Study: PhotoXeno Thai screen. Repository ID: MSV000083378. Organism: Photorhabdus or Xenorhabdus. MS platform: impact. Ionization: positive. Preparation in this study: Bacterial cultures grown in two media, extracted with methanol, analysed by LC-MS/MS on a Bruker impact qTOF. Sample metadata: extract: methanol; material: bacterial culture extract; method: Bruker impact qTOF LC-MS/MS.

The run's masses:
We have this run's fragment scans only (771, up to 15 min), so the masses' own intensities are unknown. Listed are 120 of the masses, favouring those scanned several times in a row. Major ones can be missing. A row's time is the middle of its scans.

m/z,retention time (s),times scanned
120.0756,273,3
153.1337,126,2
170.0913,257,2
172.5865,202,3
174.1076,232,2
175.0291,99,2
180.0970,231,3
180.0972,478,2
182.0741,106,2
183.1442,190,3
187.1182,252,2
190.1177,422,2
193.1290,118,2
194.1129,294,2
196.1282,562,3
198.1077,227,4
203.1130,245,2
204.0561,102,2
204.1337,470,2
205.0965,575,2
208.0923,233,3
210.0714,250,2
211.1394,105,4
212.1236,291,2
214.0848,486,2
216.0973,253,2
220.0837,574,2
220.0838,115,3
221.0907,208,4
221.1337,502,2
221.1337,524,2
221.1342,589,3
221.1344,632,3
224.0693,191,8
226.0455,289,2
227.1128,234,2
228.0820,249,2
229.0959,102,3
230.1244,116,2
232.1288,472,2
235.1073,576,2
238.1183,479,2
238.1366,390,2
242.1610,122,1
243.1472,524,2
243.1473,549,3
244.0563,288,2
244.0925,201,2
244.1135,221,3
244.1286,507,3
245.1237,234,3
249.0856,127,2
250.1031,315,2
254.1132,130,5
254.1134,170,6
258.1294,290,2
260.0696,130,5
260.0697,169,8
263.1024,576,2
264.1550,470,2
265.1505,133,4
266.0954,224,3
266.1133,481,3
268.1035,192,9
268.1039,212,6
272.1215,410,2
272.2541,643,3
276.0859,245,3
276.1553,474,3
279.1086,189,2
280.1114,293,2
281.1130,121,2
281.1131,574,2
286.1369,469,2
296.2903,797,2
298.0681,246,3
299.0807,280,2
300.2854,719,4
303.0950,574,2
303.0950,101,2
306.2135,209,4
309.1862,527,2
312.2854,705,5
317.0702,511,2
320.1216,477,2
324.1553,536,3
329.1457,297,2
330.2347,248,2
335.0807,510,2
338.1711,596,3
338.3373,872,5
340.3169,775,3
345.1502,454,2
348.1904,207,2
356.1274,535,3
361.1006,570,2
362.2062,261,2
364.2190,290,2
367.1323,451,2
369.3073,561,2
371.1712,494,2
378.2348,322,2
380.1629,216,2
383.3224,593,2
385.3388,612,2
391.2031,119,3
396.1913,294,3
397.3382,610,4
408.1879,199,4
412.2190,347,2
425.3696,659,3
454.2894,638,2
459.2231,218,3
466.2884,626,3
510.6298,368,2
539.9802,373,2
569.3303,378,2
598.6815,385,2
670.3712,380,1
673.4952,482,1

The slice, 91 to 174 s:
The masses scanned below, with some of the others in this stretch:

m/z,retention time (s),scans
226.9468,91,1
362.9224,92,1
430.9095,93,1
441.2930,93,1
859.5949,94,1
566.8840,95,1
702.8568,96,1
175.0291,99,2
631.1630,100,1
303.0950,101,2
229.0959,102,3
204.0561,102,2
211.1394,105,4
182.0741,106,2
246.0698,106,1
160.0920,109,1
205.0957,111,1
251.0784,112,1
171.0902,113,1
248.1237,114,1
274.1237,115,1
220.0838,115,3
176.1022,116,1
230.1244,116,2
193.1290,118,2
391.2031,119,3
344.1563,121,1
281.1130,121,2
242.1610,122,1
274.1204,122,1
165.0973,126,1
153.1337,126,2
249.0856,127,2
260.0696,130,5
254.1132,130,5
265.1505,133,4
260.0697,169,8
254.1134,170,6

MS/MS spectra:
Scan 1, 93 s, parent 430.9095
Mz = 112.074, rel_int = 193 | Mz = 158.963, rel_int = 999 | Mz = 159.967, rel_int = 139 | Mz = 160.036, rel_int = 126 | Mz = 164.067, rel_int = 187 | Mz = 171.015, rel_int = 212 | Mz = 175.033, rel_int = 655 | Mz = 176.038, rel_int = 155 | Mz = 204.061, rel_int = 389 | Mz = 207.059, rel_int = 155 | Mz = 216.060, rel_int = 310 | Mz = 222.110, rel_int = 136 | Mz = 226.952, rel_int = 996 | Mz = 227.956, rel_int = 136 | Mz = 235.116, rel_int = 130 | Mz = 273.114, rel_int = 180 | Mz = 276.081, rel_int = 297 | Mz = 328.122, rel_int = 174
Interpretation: Not annotated.

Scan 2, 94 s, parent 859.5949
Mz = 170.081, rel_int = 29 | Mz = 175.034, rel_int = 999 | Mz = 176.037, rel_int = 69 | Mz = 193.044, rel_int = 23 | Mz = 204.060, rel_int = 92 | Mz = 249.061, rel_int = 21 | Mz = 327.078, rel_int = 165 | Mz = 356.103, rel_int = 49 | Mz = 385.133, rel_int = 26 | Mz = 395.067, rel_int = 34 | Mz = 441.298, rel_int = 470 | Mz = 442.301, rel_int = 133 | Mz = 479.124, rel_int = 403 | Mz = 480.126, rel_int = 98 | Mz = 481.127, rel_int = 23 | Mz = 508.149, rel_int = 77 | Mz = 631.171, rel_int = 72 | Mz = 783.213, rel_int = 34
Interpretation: Composition C52H84NaO8+; not identified further. A better scan would help confirm this. Estimated probability 0.91.
Ranked candidates for C26H42O4 [2M+Na]+:
- Diisononyl phthalate, CC(C)CCCCCCOC(=O)c1ccccc1C(=O)OCCCCCCC(C)C, p=0.29
- Dinonyl phthalate, CCCCCCCCCOC(=O)c1ccccc1C(=O)OCCCCCCCCC, p=0.05
- bis(2-ethylheptyl) benzene-1,2-dicarboxylate, CCCCCC(CC)COC(=O)c1ccccc1C(=O)OCC(CC)CCCCC, p=0.04
- bis(2,6-dimethylheptyl) benzene-1,2-dicarboxylate, CC(C)CCCC(C)COC(=O)c1ccccc1C(=O)OCC(C)CCCC(C)C, p=0.04
- Di(2,6-dimethyl-4-heptyl) phthalate, CC(C)CC(CC(C)C)OC(=O)c1ccccc1C(=O)OC(CC(C)C)CC(C)C, p=0.03
- other, p=0.55

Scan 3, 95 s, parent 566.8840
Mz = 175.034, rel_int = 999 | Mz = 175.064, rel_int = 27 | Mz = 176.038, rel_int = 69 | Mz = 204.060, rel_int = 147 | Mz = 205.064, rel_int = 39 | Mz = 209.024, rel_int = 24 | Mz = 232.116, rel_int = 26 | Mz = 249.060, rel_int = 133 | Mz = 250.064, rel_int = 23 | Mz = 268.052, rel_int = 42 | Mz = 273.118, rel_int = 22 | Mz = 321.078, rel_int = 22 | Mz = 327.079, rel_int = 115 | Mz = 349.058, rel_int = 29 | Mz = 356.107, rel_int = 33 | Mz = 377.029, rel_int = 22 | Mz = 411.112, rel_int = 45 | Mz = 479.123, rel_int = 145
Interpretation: Reads as salt cluster ion. A better scan would help confirm this. Estimated probability 0.70.

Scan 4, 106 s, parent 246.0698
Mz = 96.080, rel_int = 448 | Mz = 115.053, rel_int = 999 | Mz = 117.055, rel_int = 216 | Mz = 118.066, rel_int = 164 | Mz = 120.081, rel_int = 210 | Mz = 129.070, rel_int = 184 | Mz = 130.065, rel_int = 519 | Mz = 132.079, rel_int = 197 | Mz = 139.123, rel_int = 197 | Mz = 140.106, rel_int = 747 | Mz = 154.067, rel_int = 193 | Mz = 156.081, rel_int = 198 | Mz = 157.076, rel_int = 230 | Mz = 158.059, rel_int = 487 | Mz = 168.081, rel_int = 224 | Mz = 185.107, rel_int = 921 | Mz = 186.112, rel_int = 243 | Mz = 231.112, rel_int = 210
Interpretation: Unassigned.

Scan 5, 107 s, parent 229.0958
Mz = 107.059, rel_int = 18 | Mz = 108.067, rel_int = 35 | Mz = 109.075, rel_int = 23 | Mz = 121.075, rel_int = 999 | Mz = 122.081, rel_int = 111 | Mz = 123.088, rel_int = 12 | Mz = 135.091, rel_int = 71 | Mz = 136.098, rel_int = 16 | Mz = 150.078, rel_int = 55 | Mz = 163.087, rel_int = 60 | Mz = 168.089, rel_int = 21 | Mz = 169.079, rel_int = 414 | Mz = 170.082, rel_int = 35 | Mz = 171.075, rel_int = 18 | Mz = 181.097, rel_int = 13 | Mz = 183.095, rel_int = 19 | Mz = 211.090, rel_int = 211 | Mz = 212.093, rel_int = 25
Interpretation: Tentative composition C13H13N2O2+. Estimated probability 0.63.

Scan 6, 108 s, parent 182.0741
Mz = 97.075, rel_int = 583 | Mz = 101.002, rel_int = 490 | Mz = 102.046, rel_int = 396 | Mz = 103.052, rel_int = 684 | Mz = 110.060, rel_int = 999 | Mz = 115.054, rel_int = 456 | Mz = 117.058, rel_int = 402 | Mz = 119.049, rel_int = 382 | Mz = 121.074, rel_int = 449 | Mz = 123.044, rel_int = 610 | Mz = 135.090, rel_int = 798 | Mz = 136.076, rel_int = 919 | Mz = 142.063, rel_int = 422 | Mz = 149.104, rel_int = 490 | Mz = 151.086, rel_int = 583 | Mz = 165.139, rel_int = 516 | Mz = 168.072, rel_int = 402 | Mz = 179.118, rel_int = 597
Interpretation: Not annotated.

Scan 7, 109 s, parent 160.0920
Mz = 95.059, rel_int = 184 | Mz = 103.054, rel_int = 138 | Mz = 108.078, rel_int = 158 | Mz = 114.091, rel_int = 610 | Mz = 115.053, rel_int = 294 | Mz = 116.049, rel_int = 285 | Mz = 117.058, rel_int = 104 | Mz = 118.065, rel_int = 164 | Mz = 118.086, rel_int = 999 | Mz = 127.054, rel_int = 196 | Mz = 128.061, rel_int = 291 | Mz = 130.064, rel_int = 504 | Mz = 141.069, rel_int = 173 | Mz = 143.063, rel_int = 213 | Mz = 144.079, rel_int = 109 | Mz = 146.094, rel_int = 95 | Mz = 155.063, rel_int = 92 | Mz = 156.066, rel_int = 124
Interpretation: Unknown.

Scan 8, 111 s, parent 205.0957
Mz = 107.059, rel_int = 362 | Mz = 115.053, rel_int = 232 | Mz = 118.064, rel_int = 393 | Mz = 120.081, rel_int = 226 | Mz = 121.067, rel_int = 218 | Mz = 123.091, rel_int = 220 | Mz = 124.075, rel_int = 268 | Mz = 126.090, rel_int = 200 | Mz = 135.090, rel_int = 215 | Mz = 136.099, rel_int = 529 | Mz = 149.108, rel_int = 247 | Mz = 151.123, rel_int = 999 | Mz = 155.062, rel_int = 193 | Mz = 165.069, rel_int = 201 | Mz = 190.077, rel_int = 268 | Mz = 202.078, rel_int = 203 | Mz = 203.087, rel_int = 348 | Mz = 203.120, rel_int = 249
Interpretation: Tentative composition C11H13N2O2+. Estimated probability 0.69.
Ranked candidates for C11H12N2O2 [M+H]+:
- Ethotoin, CCN1C(=O)NC(c2ccccc2)C1=O, p=0.10
- other, p=0.90

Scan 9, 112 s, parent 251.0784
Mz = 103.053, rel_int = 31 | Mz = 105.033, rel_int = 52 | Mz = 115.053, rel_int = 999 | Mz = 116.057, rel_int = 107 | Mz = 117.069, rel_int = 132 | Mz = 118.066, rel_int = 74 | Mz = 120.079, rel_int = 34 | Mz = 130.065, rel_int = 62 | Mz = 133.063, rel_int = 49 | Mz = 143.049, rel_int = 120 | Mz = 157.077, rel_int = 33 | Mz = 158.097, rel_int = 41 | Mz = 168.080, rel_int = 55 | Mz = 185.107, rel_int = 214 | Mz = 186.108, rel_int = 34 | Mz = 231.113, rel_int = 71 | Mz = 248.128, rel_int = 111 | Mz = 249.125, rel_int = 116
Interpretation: Tentative composition C13H12N2NaO2+. Estimated probability 0.67.

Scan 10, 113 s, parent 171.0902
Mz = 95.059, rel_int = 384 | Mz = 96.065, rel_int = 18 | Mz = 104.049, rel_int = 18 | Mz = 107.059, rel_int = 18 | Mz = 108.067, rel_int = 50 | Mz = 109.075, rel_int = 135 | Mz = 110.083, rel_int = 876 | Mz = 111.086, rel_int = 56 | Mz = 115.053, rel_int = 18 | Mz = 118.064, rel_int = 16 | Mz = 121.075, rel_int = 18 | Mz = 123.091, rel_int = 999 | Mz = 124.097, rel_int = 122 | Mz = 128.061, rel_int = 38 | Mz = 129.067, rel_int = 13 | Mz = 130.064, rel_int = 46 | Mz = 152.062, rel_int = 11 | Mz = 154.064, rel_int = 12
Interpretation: Tentative composition C11H11N2+. Another ion of the same compound would help confirm this.

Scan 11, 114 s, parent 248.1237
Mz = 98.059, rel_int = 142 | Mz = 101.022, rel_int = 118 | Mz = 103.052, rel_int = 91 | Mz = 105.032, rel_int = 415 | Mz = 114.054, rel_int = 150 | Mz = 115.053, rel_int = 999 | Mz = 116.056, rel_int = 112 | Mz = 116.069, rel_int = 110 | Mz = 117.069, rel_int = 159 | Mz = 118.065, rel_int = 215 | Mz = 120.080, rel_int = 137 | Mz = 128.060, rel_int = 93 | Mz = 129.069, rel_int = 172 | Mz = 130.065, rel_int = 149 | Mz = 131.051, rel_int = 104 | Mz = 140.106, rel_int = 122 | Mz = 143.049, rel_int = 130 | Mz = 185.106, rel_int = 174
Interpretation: Fragments with one fitting formula: 116.069 C5H10NO2+. Candidate ion formulas, none certain: C14H18NO3+, score 0.38.

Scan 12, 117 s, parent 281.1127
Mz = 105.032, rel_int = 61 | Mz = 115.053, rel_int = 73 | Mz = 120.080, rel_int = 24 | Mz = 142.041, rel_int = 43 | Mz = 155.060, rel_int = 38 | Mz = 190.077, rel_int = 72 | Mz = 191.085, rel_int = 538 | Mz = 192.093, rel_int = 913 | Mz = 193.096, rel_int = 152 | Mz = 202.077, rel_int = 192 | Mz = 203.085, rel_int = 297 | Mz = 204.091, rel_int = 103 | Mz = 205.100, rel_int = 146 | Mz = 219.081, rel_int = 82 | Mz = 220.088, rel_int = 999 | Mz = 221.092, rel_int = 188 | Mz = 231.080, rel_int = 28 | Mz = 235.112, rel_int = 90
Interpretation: Composition C13H17N2O5+; not identified further. A better scan would help confirm this. Much of the strong signal is not assigned to this ion.

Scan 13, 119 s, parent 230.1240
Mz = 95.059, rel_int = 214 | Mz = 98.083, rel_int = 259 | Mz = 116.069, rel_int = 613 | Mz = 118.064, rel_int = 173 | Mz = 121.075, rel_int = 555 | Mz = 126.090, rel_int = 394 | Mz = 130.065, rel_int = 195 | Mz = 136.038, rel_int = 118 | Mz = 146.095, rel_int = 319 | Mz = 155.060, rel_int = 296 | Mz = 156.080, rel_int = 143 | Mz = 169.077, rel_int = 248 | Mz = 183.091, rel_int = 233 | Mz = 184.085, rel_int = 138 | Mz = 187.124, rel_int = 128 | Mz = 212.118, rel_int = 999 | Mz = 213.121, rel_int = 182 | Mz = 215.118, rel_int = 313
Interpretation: Losses from the precursor: C5H8O4 to 98.083.

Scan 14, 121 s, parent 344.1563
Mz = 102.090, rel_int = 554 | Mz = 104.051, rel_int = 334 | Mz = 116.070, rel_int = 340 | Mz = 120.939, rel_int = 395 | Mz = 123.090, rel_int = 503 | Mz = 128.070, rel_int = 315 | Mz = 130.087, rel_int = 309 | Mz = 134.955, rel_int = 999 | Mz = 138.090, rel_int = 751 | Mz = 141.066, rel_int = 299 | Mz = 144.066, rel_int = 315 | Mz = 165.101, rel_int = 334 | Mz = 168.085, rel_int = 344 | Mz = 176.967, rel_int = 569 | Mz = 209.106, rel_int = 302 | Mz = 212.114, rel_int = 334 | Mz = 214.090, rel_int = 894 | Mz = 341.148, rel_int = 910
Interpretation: Losses from the precursor: C5H8O4 to 212.114. Fragments with one fitting formula: 116.070 C5H10NO2+.

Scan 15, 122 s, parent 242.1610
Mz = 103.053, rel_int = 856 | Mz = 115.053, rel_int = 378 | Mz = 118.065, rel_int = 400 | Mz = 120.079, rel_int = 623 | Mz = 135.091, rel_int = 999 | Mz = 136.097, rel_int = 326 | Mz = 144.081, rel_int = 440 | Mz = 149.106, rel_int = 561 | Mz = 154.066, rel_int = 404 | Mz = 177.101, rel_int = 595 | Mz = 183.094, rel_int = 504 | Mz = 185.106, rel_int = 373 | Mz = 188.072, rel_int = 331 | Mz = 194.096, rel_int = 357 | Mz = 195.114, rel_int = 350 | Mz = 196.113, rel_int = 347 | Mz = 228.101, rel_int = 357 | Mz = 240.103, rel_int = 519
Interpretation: Unassigned.

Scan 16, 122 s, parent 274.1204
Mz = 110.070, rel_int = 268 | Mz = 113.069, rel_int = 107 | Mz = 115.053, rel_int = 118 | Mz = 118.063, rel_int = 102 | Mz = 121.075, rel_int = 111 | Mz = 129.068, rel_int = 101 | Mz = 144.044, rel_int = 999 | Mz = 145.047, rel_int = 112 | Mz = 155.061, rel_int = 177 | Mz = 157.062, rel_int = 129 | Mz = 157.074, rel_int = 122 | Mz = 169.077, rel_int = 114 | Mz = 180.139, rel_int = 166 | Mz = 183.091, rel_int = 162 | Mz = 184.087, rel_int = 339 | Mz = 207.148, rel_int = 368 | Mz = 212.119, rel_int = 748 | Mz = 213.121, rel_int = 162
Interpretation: Tentative composition C14H16N3O3+. A better scan would help confirm this. Estimated probability 0.65.

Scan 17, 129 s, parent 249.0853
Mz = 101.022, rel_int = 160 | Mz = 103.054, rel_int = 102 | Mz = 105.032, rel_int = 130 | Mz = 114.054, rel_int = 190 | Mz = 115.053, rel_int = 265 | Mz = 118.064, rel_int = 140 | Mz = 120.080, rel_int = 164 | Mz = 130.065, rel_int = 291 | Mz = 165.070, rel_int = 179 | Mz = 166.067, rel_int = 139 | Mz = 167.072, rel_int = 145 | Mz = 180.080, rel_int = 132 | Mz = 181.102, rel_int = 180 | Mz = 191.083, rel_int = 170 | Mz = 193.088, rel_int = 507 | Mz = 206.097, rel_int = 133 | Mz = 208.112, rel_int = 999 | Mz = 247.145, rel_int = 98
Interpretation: Reads as metal adduct ion. Estimated probability 0.56.

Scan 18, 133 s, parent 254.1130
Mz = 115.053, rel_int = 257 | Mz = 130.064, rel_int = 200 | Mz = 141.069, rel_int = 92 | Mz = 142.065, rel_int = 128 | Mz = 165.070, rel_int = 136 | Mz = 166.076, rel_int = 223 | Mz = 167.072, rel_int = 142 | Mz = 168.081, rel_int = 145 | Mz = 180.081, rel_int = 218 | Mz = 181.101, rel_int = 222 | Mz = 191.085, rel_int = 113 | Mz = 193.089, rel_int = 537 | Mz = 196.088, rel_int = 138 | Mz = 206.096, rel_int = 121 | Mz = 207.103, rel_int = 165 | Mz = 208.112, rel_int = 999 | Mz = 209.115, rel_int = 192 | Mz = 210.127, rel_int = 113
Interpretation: Likely formula C16H15NO2 ([M+H]+, ion C16H16NO2+). A better scan would help confirm this. Estimated probability 0.89.

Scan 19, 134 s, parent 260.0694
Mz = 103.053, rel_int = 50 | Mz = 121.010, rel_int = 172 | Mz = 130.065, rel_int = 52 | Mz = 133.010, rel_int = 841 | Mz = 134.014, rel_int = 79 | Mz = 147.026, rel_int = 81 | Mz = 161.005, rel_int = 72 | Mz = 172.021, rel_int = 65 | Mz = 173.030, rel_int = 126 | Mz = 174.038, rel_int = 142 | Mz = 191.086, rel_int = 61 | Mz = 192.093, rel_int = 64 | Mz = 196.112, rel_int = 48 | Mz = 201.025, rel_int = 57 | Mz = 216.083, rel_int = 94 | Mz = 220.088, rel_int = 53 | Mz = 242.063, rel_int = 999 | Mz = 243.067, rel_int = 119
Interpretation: Candidate ion formulas, none certain: C14H14NO2S+, score 0.29.

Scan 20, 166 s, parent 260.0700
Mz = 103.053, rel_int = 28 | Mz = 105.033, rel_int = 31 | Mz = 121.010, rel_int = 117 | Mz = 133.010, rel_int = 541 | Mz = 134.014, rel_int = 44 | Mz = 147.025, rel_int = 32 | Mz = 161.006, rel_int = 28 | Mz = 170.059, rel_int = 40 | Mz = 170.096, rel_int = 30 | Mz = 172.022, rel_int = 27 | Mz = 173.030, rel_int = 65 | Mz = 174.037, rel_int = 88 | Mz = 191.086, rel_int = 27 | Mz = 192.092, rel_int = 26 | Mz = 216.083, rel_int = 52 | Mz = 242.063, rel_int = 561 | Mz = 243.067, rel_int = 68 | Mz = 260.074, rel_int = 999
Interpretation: Likely formula C14H13NO2S ([M+H]+, ion C14H14NO2S+). A better scan would help confirm this. Estimated probability 0.86.
Ranked candidates for C14H13NO2S [M+H]+:
- O=C(O)c1nc(CC2CC2)sc1-c1ccccc1, p=0.46
- O=C(O)c1sc(CC2CC2)nc1-c1ccccc1, p=0.06
- CC1CC1c1nc(-c2ccccc2)c(C(=O)O)s1, p=0.06
- other, p=0.42

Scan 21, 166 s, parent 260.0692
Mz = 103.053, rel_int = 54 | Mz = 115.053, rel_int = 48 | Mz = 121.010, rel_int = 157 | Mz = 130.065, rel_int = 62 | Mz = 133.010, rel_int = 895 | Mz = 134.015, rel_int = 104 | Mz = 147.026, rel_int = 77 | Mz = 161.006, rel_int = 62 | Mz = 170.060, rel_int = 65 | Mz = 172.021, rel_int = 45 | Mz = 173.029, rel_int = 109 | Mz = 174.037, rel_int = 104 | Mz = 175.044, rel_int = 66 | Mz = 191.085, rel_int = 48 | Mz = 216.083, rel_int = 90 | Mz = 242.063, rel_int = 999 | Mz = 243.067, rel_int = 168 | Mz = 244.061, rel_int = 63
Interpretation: Likely formula C14H13NO2S ([M+H]+, ion C14H14NO2S+). A better scan would help confirm this. Estimated probability 0.87.
Ranked candidates for C14H13NO2S [M+H]+:
- O=C(O)c1nc(CC2CC2)sc1-c1ccccc1, p=0.46
- O=C(O)c1sc(CC2CC2)nc1-c1ccccc1, p=0.06
- CC1CC1c1nc(-c2ccccc2)c(C(=O)O)s1, p=0.06
- other, p=0.42

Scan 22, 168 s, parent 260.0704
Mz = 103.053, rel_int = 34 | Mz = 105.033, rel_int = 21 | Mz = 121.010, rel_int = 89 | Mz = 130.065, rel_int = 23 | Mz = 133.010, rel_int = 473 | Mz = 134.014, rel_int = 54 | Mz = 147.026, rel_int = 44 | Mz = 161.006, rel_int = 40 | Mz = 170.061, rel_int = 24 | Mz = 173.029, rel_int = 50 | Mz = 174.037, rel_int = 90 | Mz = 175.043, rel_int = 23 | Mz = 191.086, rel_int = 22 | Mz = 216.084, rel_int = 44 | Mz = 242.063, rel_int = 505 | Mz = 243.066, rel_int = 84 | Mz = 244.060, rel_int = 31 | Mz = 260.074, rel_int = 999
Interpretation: [M+H]+ of C14H13NO2S; best candidate, uncertain: O=C(O)c1nc(CC2CC2)sc1-c1ccccc1. A better scan would help confirm this. Estimated probability 0.53.
Ranked candidates for C14H13NO2S [M+H]+:
- O=C(O)c1nc(CC2CC2)sc1-c1ccccc1, p=0.53
- O=C(O)c1sc(CC2CC2)nc1-c1ccccc1, p=0.07
- CC1CC1c1nc(-c2ccccc2)c(C(=O)O)s1, p=0.06
- other, p=0.34

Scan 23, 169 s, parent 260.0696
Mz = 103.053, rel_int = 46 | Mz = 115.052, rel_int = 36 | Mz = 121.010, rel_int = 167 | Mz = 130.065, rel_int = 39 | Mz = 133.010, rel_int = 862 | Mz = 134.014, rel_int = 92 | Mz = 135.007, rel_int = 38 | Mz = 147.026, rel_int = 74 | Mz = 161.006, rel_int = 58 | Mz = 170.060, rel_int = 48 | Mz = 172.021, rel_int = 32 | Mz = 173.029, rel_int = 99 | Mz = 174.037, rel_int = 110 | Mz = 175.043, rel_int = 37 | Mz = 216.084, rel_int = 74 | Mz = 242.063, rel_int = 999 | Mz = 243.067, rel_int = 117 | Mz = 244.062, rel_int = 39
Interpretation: [M+H]+ of C14H13NO2S; best candidate, uncertain: O=C(O)c1nc(CC2CC2)sc1-c1ccccc1. Estimated probability 0.58. Likely class: Azoles.
Ranked candidates for C14H13NO2S [M+H]+:
- O=C(O)c1nc(CC2CC2)sc1-c1ccccc1, p=0.58
- O=C(O)c1sc(CC2CC2)nc1-c1ccccc1, p=0.08
- CC1CC1c1nc(-c2ccccc2)c(C(=O)O)s1, p=0.07
- other, p=0.27

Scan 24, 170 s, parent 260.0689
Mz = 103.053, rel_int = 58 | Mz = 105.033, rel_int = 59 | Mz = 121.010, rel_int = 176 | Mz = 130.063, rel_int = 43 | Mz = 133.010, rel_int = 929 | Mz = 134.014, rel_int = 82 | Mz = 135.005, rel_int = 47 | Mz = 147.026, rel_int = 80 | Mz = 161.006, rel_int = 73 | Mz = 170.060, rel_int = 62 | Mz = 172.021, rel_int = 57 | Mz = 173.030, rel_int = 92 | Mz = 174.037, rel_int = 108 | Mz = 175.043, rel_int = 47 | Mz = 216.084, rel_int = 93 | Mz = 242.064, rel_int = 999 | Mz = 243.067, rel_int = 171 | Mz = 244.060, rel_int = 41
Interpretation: [M+H]+ of C14H13NO2S; best candidate, uncertain: O=C(O)c1nc(CC2CC2)sc1-c1ccccc1. A better scan would help confirm this. Estimated probability 0.52.
Ranked candidates for C14H13NO2S [M+H]+:
- O=C(O)c1nc(CC2CC2)sc1-c1ccccc1, p=0.52
- O=C(O)c1sc(CC2CC2)nc1-c1ccccc1, p=0.07
- CC1CC1c1nc(-c2ccccc2)c(C(=O)O)s1, p=0.06
- other, p=0.35

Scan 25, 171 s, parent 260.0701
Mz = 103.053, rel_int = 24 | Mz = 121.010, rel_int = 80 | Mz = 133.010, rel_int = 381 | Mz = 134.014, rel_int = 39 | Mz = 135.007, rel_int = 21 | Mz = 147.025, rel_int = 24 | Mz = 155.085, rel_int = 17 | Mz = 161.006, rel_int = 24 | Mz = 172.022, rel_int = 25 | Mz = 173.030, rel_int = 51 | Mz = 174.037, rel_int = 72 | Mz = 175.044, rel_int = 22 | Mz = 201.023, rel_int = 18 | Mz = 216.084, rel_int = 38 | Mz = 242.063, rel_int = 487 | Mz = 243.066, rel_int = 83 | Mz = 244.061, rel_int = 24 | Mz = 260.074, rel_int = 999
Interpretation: [M+H]+ of C14H13NO2S; best candidate, uncertain: O=C(O)c1nc(CC2CC2)sc1-c1ccccc1. A better scan would help confirm this. Estimated probability 0.52.
Ranked candidates for C14H13NO2S [M+H]+:
- O=C(O)c1nc(CC2CC2)sc1-c1ccccc1, p=0.52
- O=C(O)c1sc(CC2CC2)nc1-c1ccccc1, p=0.07
- CC1CC1c1nc(-c2ccccc2)c(C(=O)O)s1, p=0.06
- other, p=0.35

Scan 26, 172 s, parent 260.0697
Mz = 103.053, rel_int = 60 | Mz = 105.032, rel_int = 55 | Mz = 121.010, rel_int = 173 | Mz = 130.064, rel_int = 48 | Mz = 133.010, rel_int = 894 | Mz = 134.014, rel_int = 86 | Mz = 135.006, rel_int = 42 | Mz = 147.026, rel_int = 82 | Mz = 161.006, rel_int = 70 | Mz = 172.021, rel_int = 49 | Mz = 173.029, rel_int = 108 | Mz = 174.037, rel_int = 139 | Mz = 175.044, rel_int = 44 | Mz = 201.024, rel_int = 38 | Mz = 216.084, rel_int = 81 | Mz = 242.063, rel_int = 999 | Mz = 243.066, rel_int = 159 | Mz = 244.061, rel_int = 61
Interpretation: Likely formula C14H13NO2S ([M+H]+, ion C14H14NO2S+). A better scan would help confirm this. Estimated probability 0.87.
Ranked candidates for C14H13NO2S [M+H]+:
- O=C(O)c1nc(CC2CC2)sc1-c1ccccc1, p=0.46
- O=C(O)c1sc(CC2CC2)nc1-c1ccccc1, p=0.06
- CC1CC1c1nc(-c2ccccc2)c(C(=O)O)s1, p=0.06
- other, p=0.42

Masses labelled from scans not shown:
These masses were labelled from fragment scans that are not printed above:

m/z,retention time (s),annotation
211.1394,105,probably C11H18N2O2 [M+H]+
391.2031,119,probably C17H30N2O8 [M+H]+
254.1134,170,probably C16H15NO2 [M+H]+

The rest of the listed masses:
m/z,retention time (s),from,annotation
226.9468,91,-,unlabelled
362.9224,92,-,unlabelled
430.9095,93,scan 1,unlabelled
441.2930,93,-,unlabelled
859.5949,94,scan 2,probably C52H84NaO8+
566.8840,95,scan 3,probably a salt cluster ion
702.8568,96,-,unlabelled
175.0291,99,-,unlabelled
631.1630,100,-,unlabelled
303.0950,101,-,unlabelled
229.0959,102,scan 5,tentatively C13H13N2O2+
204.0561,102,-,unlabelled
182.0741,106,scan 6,unlabelled
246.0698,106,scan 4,unlabelled
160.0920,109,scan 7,unlabelled
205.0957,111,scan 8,tentatively C11H13N2O2+
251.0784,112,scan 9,tentatively C13H12N2NaO2+
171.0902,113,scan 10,tentatively C11H11N2+
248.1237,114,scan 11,unlabelled
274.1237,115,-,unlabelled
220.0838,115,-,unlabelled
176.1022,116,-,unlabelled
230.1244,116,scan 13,unlabelled
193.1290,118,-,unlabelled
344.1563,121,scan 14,unlabelled
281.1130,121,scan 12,probably C13H17N2O5+ (the spectrum may be mixed)
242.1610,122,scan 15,unlabelled
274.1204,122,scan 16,tentatively C14H16N3O3+
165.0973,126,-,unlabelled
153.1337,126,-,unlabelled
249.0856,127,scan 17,probably a metal adduct ion
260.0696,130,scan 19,unlabelled
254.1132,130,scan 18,probably C16H15NO2 [M+H]+
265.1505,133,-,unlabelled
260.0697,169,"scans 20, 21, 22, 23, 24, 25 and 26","tentatively O=C(O)c1nc(CC2CC2)sc1-c1ccccc1, C14H13NO2S [M+H]+"